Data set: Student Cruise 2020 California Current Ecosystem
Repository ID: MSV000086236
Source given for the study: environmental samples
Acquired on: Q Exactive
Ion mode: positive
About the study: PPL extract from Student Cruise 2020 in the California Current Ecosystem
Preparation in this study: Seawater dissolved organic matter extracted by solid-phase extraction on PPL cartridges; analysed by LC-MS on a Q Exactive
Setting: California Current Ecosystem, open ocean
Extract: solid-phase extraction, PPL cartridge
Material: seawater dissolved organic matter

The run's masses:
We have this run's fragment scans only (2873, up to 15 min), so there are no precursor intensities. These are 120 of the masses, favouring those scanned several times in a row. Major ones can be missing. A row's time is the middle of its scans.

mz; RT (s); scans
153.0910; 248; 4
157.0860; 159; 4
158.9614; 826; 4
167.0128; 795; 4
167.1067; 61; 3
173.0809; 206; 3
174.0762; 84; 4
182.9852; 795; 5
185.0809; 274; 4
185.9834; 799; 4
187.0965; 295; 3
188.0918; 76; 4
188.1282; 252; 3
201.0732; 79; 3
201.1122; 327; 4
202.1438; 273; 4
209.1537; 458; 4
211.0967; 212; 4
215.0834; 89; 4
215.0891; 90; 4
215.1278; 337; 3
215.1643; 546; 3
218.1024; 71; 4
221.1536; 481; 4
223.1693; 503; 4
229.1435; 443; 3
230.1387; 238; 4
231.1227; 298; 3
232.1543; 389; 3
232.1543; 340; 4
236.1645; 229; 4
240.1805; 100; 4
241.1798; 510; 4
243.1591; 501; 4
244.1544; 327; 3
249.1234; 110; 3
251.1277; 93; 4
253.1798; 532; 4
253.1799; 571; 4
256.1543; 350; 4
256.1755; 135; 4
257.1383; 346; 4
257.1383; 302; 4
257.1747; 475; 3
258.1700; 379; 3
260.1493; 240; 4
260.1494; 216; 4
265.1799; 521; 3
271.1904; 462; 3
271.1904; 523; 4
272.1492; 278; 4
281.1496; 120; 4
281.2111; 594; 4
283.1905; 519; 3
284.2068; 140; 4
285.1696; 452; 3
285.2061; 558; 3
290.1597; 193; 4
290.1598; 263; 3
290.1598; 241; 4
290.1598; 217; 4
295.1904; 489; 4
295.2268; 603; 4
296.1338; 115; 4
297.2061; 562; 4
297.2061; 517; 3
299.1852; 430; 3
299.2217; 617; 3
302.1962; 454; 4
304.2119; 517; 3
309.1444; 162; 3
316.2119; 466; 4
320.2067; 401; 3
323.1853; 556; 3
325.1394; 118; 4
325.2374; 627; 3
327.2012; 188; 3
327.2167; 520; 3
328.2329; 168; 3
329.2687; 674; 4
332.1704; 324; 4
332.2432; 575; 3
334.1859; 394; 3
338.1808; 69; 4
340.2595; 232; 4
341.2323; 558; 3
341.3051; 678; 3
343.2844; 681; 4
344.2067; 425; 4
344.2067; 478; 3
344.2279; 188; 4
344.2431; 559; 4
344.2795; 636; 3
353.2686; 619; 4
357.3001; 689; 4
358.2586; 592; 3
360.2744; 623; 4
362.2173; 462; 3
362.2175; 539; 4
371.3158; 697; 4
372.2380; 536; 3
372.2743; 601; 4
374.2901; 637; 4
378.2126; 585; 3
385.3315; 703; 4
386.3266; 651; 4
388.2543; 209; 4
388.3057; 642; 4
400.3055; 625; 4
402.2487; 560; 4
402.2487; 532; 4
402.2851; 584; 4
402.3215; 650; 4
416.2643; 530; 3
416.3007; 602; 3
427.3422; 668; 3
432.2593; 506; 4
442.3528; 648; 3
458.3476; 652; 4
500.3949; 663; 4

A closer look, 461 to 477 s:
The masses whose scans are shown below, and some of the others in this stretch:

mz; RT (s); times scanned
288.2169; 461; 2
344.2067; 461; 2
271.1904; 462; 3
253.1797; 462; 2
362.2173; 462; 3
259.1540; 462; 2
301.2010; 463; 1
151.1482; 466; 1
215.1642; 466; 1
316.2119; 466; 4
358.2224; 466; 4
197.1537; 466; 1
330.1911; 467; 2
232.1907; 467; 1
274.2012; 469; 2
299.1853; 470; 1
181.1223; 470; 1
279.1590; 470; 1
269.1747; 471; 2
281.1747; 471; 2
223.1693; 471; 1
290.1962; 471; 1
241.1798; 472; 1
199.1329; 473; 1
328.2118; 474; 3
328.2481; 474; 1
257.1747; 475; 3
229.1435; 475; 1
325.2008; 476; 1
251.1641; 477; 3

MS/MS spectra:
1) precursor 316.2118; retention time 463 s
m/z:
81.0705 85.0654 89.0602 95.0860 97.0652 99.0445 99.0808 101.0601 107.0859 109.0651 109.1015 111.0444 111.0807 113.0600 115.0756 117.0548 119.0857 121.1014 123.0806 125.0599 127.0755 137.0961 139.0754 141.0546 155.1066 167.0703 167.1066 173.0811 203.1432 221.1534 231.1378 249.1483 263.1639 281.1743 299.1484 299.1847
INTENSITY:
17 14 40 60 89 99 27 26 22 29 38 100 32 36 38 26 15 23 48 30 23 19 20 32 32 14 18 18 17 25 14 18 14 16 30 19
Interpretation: C16H30NO5+; most likely C16H26O5 as [M+NH4]+. No structure assigned.
Annotated peaks: 81.0705: C6H9+; 85.0654: C5H9O+; 89.0602: C4H9O2+; 95.0860: C7H11+; 97.0652: C6H9O+; 99.0445: C5H7O2+; 99.0808: C6H11O+; 101.0601: C5H9O2+; 107.0859: C8H11+; 109.0651: C7H9O+; 109.1015: C8H13+; 111.0444: C6H7O2+; 111.0807: C7H11O+; 113.0600: C6H9O2+; 115.0756: C6H11O2+; 117.0548: C5H9O3+; 119.0857: C9H11+; 125.0599: C7H9O2+; 127.0755: C7H11O2+; 139.0754: C8H11O2+; 141.0546: C7H9O3+; 155.1066: C9H15O2+; 167.0703: C9H11O3+; 167.1066: C10H15O2+; 173.0811: C8H13O4+; 203.1432: C14H19O+; 221.1534: C14H21O2+; 231.1378: C15H19O2+; 249.1483: C15H21O3+

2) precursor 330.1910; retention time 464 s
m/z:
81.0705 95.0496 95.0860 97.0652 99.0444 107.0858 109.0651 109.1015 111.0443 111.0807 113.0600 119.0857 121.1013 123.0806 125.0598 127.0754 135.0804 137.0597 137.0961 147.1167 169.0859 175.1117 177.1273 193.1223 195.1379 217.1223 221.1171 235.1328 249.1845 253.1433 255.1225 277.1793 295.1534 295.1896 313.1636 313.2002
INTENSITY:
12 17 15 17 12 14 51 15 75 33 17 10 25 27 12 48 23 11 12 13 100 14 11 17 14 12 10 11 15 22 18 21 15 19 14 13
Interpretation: C16H28NO6+; most likely C16H24O6 as [M+NH4]+. No structure assigned.
Annotated peaks: 81.0705: C6H9+; 95.0496: C6H7O+; 95.0860: C7H11+; 97.0652: C6H9O+; 99.0444: C5H7O2+; 107.0858: C8H11+; 109.0651: C7H9O+; 109.1015: C8H13+; 111.0443: C6H7O2+; 111.0807: C7H11O+; 113.0600: C6H9O2+; 119.0857: C9H11+; 125.0598: C7H9O2+; 127.0754: C7H11O2+; 137.0597: C8H9O2+; 147.1167: C11H15+; 169.0859: C9H13O3+; 175.1117: C12H15O+; 177.1273: C12H17O+; 193.1223: C12H17O2+; 195.1379: C12H19O2+; 217.1223: C14H17O2+; 221.1171: C13H17O3+; 235.1328: C14H19O3+; 253.1433: C14H21O4+

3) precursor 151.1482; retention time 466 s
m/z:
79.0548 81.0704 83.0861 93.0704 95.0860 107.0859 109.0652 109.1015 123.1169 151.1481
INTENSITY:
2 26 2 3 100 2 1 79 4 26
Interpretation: The ion is C11H19+.
Annotated peaks: 81.0704: C6H9+; 95.0860: C7H11+; 109.1015: C8H13+; 151.1481: C11H19+ precursor

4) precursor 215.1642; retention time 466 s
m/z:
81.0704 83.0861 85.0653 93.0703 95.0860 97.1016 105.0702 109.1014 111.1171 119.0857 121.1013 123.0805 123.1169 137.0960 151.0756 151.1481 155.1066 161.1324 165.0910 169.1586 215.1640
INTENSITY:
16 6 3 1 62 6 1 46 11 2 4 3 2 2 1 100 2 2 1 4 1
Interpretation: The ion is C12H23O3+.
Annotated peaks: 81.0704: C6H9+; 83.0861: C6H11+; 95.0860: C7H11+; 97.1016: C7H13+; 109.1014: C8H13+; 111.1171: C8H15+; 151.1481: C11H19+; 215.1640: C12H23O3+ precursor

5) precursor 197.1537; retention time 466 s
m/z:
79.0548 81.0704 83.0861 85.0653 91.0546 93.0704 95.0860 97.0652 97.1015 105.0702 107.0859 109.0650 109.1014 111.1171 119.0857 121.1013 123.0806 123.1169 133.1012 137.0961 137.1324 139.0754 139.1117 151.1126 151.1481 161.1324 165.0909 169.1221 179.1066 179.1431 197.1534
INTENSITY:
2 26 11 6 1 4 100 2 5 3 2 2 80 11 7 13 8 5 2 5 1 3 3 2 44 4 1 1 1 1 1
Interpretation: The ion is C12H21O2+.
Annotated peaks: 81.0704: C6H9+; 83.0861: C6H11+; 85.0653: C5H9O+; 93.0704: C7H9+; 95.0860: C7H11+; 97.1015: C7H13+; 109.1014: C8H13+; 111.1171: C8H15+; 119.0857: C9H11+; 151.1481: C11H19+; 197.1534: C12H21O2+ precursor

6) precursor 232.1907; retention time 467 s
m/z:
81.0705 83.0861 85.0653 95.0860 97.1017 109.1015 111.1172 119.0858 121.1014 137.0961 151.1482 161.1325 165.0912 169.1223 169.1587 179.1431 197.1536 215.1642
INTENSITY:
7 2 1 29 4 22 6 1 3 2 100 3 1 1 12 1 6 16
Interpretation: The ion is C12H26NO3+.
Annotated peaks: 81.0705: C6H9+; 95.0860: C7H11+; 97.1017: C7H13+; 109.1015: C8H13+; 111.1172: C8H15+; 151.1482: C11H19+; 169.1587: C11H21O+; 197.1536: C12H21O2+; 215.1642: C12H23O3+

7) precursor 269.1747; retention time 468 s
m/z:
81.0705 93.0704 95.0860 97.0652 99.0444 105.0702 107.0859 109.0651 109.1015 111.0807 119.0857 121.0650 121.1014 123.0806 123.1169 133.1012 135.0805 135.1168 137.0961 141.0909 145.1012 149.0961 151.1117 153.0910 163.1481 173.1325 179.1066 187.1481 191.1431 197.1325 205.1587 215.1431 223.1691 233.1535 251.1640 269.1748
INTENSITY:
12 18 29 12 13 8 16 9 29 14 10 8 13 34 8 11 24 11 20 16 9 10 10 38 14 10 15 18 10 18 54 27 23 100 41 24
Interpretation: The ion is C15H25O4+.
Annotated peaks: 81.0705: C6H9+; 93.0704: C7H9+; 95.0860: C7H11+; 97.0652: C6H9O+; 99.0444: C5H7O2+; 105.0702: C8H9+; 107.0859: C8H11+; 109.0651: C7H9O+; 109.1015: C8H13+; 111.0807: C7H11O+; 119.0857: C9H11+; 121.0650: C8H9O+; 141.0909: C8H13O2+; 145.1012: C11H13+; 149.0961: C10H13O+; 151.1117: C10H15O+; 153.0910: C9H13O2+; 163.1481: C12H19+; 173.1325: C13H17+; 179.1066: C11H15O2+; 187.1481: C14H19+; 191.1431: C13H19O+; 197.1325: C15H17+; 205.1587: C14H21O+; 215.1431: C15H19O+; 223.1691: C14H23O2+; 233.1535: C15H21O2+; 251.1640: C15H23O3+; 269.1748: C15H25O4+ precursor

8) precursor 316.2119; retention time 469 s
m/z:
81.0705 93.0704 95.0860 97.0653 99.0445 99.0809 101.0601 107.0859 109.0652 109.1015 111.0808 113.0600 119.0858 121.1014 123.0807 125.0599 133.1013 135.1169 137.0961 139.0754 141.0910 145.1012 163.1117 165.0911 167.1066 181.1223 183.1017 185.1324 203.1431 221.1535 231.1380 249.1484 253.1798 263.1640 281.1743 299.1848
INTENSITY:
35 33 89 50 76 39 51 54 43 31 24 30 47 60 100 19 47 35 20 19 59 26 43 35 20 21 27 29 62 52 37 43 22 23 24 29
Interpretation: The ion is C16H30NO5+.
Annotated peaks: 81.0705: C6H9+; 93.0704: C7H9+; 95.0860: C7H11+; 97.0653: C6H9O+; 99.0445: C5H7O2+; 99.0809: C6H11O+; 101.0601: C5H9O2+; 107.0859: C8H11+; 109.0652: C7H9O+; 109.1015: C8H13+; 111.0808: C7H11O+; 113.0600: C6H9O2+; 119.0858: C9H11+; 125.0599: C7H9O2+; 139.0754: C8H11O2+; 141.0910: C8H13O2+; 145.1012: C11H13+; 163.1117: C11H15O+; 165.0911: C10H13O2+; 167.1066: C10H15O2+; 181.1223: C11H17O2+; 183.1017: C10H15O3+; 185.1324: C14H17+; 203.1431: C14H19O+; 221.1535: C14H21O2+; 231.1380: C15H19O2+; 249.1484: C15H21O3+; 253.1798: C15H25O3+

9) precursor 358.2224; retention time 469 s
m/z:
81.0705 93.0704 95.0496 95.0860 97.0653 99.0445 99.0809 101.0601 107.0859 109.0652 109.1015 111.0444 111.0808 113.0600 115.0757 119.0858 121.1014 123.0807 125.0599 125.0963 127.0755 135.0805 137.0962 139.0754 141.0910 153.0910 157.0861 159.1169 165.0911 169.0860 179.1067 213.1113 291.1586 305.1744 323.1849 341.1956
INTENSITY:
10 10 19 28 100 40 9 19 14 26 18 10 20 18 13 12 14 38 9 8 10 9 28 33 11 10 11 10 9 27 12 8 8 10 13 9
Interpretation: The ion is C18H32NO6+.
Annotated peaks: 81.0705: C6H9+; 93.0704: C7H9+; 95.0496: C6H7O+; 95.0860: C7H11+; 97.0653: C6H9O+; 99.0445: C5H7O2+; 99.0809: C6H11O+; 101.0601: C5H9O2+; 107.0859: C8H11+; 109.0652: C7H9O+; 109.1015: C8H13+; 111.0444: C6H7O2+; 111.0808: C7H11O+; 113.0600: C6H9O2+; 115.0757: C6H11O2+; 119.0858: C9H11+; 125.0599: C7H9O2+; 127.0755: C7H11O2+; 139.0754: C8H11O2+; 141.0910: C8H13O2+; 153.0910: C9H13O2+; 157.0861: C8H13O3+; 159.1169: C12H15+; 165.0911: C10H13O2+; 169.0860: C9H13O3+; 179.1067: C11H15O2+

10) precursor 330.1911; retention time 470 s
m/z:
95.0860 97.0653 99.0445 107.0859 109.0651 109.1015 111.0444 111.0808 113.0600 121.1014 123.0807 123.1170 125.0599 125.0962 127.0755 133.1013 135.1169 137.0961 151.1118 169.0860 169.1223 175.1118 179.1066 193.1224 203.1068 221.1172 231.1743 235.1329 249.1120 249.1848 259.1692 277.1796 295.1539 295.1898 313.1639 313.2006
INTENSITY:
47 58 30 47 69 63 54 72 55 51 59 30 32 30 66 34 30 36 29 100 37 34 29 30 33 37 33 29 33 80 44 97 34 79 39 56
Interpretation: C16H28NO6+; most likely C16H24O6 as [M+NH4]+. No structure assigned.
Annotated peaks: 95.0860: C7H11+; 97.0653: C6H9O+; 99.0445: C5H7O2+; 107.0859: C8H11+; 109.0651: C7H9O+; 109.1015: C8H13+; 111.0444: C6H7O2+; 111.0808: C7H11O+; 113.0600: C6H9O2+; 125.0599: C7H9O2+; 127.0755: C7H11O2+; 151.1118: C10H15O+; 169.0860: C9H13O3+; 169.1223: C10H17O2+; 175.1118: C12H15O+; 179.1066: C11H15O2+; 193.1224: C12H17O2+; 203.1068: C13H15O2+; 221.1172: C13H17O3+; 235.1329: C14H19O3+; 249.1120: C14H17O4+

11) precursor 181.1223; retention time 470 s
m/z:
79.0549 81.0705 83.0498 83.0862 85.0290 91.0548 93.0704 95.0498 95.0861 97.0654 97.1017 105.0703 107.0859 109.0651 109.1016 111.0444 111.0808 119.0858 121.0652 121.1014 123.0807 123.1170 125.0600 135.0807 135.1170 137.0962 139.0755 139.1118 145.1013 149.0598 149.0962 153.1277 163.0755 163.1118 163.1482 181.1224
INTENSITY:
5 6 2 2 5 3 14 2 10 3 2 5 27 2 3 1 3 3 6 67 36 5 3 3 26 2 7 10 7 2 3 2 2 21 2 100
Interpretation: The ion is C11H17O2+.
Annotated peaks: 79.0549: C6H7+; 81.0705: C6H9+; 85.0290: C4H5O2+; 91.0548: C7H7+; 93.0704: C7H9+; 95.0861: C7H11+; 105.0703: C8H9+; 107.0859: C8H11+; 109.1016: C8H13+; 111.0808: C7H11O+; 119.0858: C9H11+; 121.0652: C8H9O+; 125.0600: C7H9O2+; 139.0755: C8H11O2+; 139.1118: C9H15O+; 145.1013: C11H13+; 149.0962: C10H13O+; 163.1118: C11H15O+; 181.1224: C11H17O2+ precursor

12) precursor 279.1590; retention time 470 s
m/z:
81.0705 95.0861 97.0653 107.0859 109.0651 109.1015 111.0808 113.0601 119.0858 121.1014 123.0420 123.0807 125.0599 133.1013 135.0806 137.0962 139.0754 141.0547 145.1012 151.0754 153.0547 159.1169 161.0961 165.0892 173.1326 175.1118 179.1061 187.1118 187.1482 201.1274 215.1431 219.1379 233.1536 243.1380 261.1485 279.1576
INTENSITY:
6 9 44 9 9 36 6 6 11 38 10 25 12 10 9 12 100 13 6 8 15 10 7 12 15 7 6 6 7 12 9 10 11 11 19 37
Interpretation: The ion is C16H23O4+. Possibly formed in the source.
Annotated peaks: 81.0705: C6H9+; 95.0861: C7H11+; 97.0653: C6H9O+; 107.0859: C8H11+; 109.0651: C7H9O+; 109.1015: C8H13+; 111.0808: C7H11O+; 113.0601: C6H9O2+; 119.0858: C9H11+; 125.0599: C7H9O2+; 139.0754: C8H11O2+; 141.0547: C7H9O3+; 145.1012: C11H13+; 151.0754: C9H11O2+; 153.0547: C8H9O3+; 159.1169: C12H15+; 161.0961: C11H13O+; 173.1326: C13H17+; 175.1118: C12H15O+; 187.1118: C13H15O+; 187.1482: C14H19+; 201.1274: C14H17O+; 215.1431: C15H19O+; 219.1379: C14H19O2+; 233.1536: C15H21O2+; 243.1380: C16H19O2+; 261.1485: C16H21O3+; 279.1576: C16H23O4+ precursor

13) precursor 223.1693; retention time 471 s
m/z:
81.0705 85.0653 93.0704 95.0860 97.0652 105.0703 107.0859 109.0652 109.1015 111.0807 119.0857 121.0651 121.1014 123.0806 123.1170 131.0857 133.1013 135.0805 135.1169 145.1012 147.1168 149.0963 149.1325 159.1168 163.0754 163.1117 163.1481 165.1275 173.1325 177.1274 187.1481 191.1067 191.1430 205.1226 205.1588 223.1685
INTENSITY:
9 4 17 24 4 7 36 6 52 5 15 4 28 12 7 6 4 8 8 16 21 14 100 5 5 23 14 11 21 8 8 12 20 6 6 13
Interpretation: The ion is C14H23O2+.
Annotated peaks: 81.0705: C6H9+; 85.0653: C5H9O+; 93.0704: C7H9+; 95.0860: C7H11+; 97.0652: C6H9O+; 105.0703: C8H9+; 107.0859: C8H11+; 109.0652: C7H9O+; 109.1015: C8H13+; 111.0807: C7H11O+; 119.0857: C9H11+; 121.0651: C8H9O+; 145.1012: C11H13+; 147.1168: C11H15+; 149.0963: C10H13O+; 149.1325: C11H17+; 159.1168: C12H15+; 163.1117: C11H15O+; 163.1481: C12H19+; 165.1275: C11H17O+; 173.1325: C13H17+; 177.1274: C12H17O+; 187.1481: C14H19+; 191.1430: C13H19O+; 205.1588: C14H21O+; 223.1685: C14H23O2+ precursor

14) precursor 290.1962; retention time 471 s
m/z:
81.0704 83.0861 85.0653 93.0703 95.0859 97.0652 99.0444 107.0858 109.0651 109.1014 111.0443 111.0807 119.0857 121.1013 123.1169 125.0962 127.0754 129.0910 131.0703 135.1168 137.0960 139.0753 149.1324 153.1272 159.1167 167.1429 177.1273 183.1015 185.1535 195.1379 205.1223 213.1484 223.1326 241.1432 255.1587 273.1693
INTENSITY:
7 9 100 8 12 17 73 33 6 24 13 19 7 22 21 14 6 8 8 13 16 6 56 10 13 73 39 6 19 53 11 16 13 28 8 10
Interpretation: C14H28NO5+; most likely C14H24O5 as [M+NH4]+. No structure assigned.
Annotated peaks: 81.0704: C6H9+; 83.0861: C6H11+; 85.0653: C5H9O+; 93.0703: C7H9+; 95.0859: C7H11+; 97.0652: C6H9O+; 99.0444: C5H7O2+; 107.0858: C8H11+; 109.0651: C7H9O+; 109.1014: C8H13+; 111.0443: C6H7O2+; 111.0807: C7H11O+; 119.0857: C9H11+; 127.0754: C7H11O2+; 129.0910: C7H13O2+; 131.0703: C6H11O3+; 139.0753: C8H11O2+; 149.1324: C11H17+; 153.1272: C10H17O+; 159.1167: C12H15+; 167.1429: C11H19O+; 177.1273: C12H17O+; 185.1535: C11H21O2+; 195.1379: C12H19O2+; 205.1223: C13H17O2+; 213.1484: C12H21O3+; 223.1326: C13H19O3+; 241.1432: C13H21O4+

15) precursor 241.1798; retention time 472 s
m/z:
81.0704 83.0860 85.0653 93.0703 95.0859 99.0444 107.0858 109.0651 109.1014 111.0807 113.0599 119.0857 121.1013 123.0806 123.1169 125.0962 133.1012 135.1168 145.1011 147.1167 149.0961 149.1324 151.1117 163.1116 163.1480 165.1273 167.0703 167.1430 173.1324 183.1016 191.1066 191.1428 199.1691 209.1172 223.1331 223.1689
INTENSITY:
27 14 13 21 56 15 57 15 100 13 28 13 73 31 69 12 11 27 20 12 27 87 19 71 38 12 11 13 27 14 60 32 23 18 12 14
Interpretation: C14H25O3+; most likely C14H24O3 as [M+H]+. No structure assigned.
Annotated peaks: 81.0704: C6H9+; 83.0860: C6H11+; 85.0653: C5H9O+; 93.0703: C7H9+; 95.0859: C7H11+; 99.0444: C5H7O2+; 107.0858: C8H11+; 109.0651: C7H9O+; 109.1014: C8H13+; 111.0807: C7H11O+; 113.0599: C6H9O2+; 119.0857: C9H11+; 145.1011: C11H13+; 147.1167: C11H15+; 149.1324: C11H17+; 151.1117: C10H15O+; 163.1116: C11H15O+; 163.1480: C12H19+; 165.1273: C11H17O+; 167.1430: C11H19O+; 173.1324: C13H17+; 183.1016: C10H15O3+; 191.1428: C13H19O+; 199.1691: C12H23O2+
Candidates for C14H24O3 [M+H]+, with the chance of each: methyl (6E)-3-hydroxy-6,10-dimethylundeca-6,10-dienoate, C=C(C)CCC=C(C)CCC(O)CC(=O)OC (6%); not listed (94%)

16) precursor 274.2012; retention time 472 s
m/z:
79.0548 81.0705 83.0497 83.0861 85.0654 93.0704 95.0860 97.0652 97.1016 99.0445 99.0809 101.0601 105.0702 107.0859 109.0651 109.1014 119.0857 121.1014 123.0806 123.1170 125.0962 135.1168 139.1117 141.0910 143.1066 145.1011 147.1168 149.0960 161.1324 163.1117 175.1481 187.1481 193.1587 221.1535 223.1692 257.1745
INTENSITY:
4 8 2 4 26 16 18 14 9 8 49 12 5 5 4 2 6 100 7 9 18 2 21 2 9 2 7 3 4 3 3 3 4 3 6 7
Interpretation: The ion is C14H28NO4+.
Annotated peaks: 79.0548: C6H7+; 81.0705: C6H9+; 85.0654: C5H9O+; 93.0704: C7H9+; 95.0860: C7H11+; 97.0652: C6H9O+; 97.1016: C7H13+; 99.0445: C5H7O2+; 99.0809: C6H11O+; 101.0601: C5H9O2+; 105.0702: C8H9+; 107.0859: C8H11+; 109.0651: C7H9O+; 119.0857: C9H11+; 139.1117: C9H15O+; 143.1066: C8H15O2+; 147.1168: C11H15+; 161.1324: C12H17+; 193.1587: C13H21O+

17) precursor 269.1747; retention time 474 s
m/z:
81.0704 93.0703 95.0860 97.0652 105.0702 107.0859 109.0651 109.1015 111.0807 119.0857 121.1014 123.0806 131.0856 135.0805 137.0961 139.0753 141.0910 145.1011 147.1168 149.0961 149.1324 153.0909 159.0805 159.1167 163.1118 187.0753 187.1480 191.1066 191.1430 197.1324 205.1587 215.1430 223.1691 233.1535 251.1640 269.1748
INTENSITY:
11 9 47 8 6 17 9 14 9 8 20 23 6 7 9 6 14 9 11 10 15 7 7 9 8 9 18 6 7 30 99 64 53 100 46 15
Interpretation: The ion is C15H25O4+.
Annotated peaks: 81.0704: C6H9+; 93.0703: C7H9+; 95.0860: C7H11+; 97.0652: C6H9O+; 105.0702: C8H9+; 107.0859: C8H11+; 109.0651: C7H9O+; 109.1015: C8H13+; 111.0807: C7H11O+; 119.0857: C9H11+; 131.0856: C10H11+; 139.0753: C8H11O2+; 141.0910: C8H13O2+; 145.1011: C11H13+; 147.1168: C11H15+; 149.0961: C10H13O+; 149.1324: C11H17+; 153.0909: C9H13O2+; 159.1167: C12H15+; 163.1118: C11H15O+; 187.1480: C14H19+; 191.1066: C12H15O2+; 191.1430: C13H19O+; 197.1324: C15H17+; 205.1587: C14H21O+; 215.1430: C15H19O+; 223.1691: C14H23O2+; 233.1535: C15H21O2+; 251.1640: C15H23O3+; 269.1748: C15H25O4+ precursor

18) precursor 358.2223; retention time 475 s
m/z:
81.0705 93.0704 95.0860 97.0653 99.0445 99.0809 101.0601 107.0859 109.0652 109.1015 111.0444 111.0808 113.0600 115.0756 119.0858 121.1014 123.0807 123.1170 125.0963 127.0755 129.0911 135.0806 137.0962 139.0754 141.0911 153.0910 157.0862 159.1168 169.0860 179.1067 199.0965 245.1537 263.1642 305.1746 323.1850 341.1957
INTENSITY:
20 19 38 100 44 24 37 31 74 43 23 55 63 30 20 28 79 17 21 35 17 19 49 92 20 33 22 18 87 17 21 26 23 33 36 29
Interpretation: The ion is C18H32NO6+.
Annotated peaks: 81.0705: C6H9+; 93.0704: C7H9+; 95.0860: C7H11+; 97.0653: C6H9O+; 99.0445: C5H7O2+; 99.0809: C6H11O+; 101.0601: C5H9O2+; 107.0859: C8H11+; 109.0652: C7H9O+; 109.1015: C8H13+; 111.0444: C6H7O2+; 111.0808: C7H11O+; 113.0600: C6H9O2+; 115.0756: C6H11O2+; 119.0858: C9H11+; 127.0755: C7H11O2+; 129.0911: C7H13O2+; 139.0754: C8H11O2+; 141.0911: C8H13O2+; 153.0910: C9H13O2+; 157.0862: C8H13O3+; 159.1168: C12H15+; 169.0860: C9H13O3+; 179.1067: C11H15O2+; 199.0965: C10H15O4+; 245.1537: C16H21O2+; 263.1642: C16H23O3+

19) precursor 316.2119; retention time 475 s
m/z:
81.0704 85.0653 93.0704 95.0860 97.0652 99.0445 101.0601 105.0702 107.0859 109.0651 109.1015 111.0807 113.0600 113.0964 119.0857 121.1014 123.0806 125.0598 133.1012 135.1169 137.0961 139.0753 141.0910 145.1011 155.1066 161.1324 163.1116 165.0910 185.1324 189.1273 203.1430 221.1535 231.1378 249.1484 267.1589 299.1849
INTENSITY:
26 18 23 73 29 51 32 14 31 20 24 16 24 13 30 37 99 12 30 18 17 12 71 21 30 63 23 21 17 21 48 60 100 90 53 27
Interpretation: C16H30NO5+; most likely C16H26O5 as [M+NH4]+. No structure assigned.
Annotated peaks: 81.0704: C6H9+; 85.0653: C5H9O+; 93.0704: C7H9+; 95.0860: C7H11+; 97.0652: C6H9O+; 99.0445: C5H7O2+; 101.0601: C5H9O2+; 105.0702: C8H9+; 107.0859: C8H11+; 109.0651: C7H9O+; 109.1015: C8H13+; 111.0807: C7H11O+; 113.0600: C6H9O2+; 113.0964: C7H13O+; 119.0857: C9H11+; 125.0598: C7H9O2+; 139.0753: C8H11O2+; 141.0910: C8H13O2+; 145.1011: C11H13+; 155.1066: C9H15O2+; 161.1324: C12H17+; 163.1116: C11H15O+; 165.0910: C10H13O2+; 185.1324: C14H17+; 189.1273: C13H17O+; 203.1430: C14H19O+; 221.1535: C14H21O2+; 231.1378: C15H19O2+; 249.1484: C15H21O3+

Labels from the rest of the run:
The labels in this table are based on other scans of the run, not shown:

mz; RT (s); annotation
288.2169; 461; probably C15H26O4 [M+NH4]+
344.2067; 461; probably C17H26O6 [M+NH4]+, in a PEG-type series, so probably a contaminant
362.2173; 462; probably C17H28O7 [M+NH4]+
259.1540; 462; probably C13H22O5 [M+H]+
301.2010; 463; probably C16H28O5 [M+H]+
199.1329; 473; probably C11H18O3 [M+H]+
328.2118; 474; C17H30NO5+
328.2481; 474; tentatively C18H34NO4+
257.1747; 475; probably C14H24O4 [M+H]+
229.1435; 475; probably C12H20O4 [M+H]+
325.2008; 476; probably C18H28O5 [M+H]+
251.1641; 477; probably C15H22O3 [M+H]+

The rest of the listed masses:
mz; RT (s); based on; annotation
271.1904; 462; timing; probably [M+H]+ of the molecule that gives 288.2169 (C15H26O4)
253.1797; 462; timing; probably [M+H-H2O]+ of the molecule that gives 288.2169 (C15H26O4)
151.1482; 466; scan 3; C11H19+
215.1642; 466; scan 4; C12H23O3+
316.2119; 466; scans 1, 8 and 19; probably C16H26O5 [M+NH4]+, in a PEG-type series, so probably a contaminant
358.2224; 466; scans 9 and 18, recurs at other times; C18H32NO6+ (perhaps background, or a peak's tail)
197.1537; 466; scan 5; C12H21O2+
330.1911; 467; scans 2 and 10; probably C16H24O6 [M+NH4]+
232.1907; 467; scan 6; C12H26NO3+
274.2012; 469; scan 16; C14H28NO4+
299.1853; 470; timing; probably [M+H]+ of the molecule that gives 316.2119 (C16H26O5), in a PEG-type series, so probably a contaminant
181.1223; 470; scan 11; C11H17O2+
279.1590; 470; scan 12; probably C16H23O4+
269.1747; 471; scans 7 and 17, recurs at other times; C15H25O4+ (perhaps background, or a peak's tail)
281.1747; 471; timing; probably [M+H-H2O]+ of the molecule that gives 316.2119 (C16H26O5), in a PEG-type series, so probably a contaminant
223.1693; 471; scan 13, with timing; probably [M+H-H2O]+ of the molecule that gives 241.1798 (C14H24O3)
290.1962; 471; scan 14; probably C14H24O5 [M+NH4]+
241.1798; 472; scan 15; probably C14H24O3 [M+H]+

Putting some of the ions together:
- At 461 s, 3 masses probably come from one molecule, C15H26O4: 288.2169 [M+NH4]+, 271.1904 [M+H]+ and 253.1797 [M+H-H2O]+.
- At 466 s, 3 masses probably come from one molecule, C16H26O5, in a PEG-type series, so probably a contaminant: 316.2119 [M+NH4]+, 299.1853 [M+H]+ and 281.1747 [M+H-H2O]+.
- At 472 s, 2 masses probably come from one molecule, C14H24O3: 241.1798 [M+H]+ and 223.1693 [M+H-H2O]+.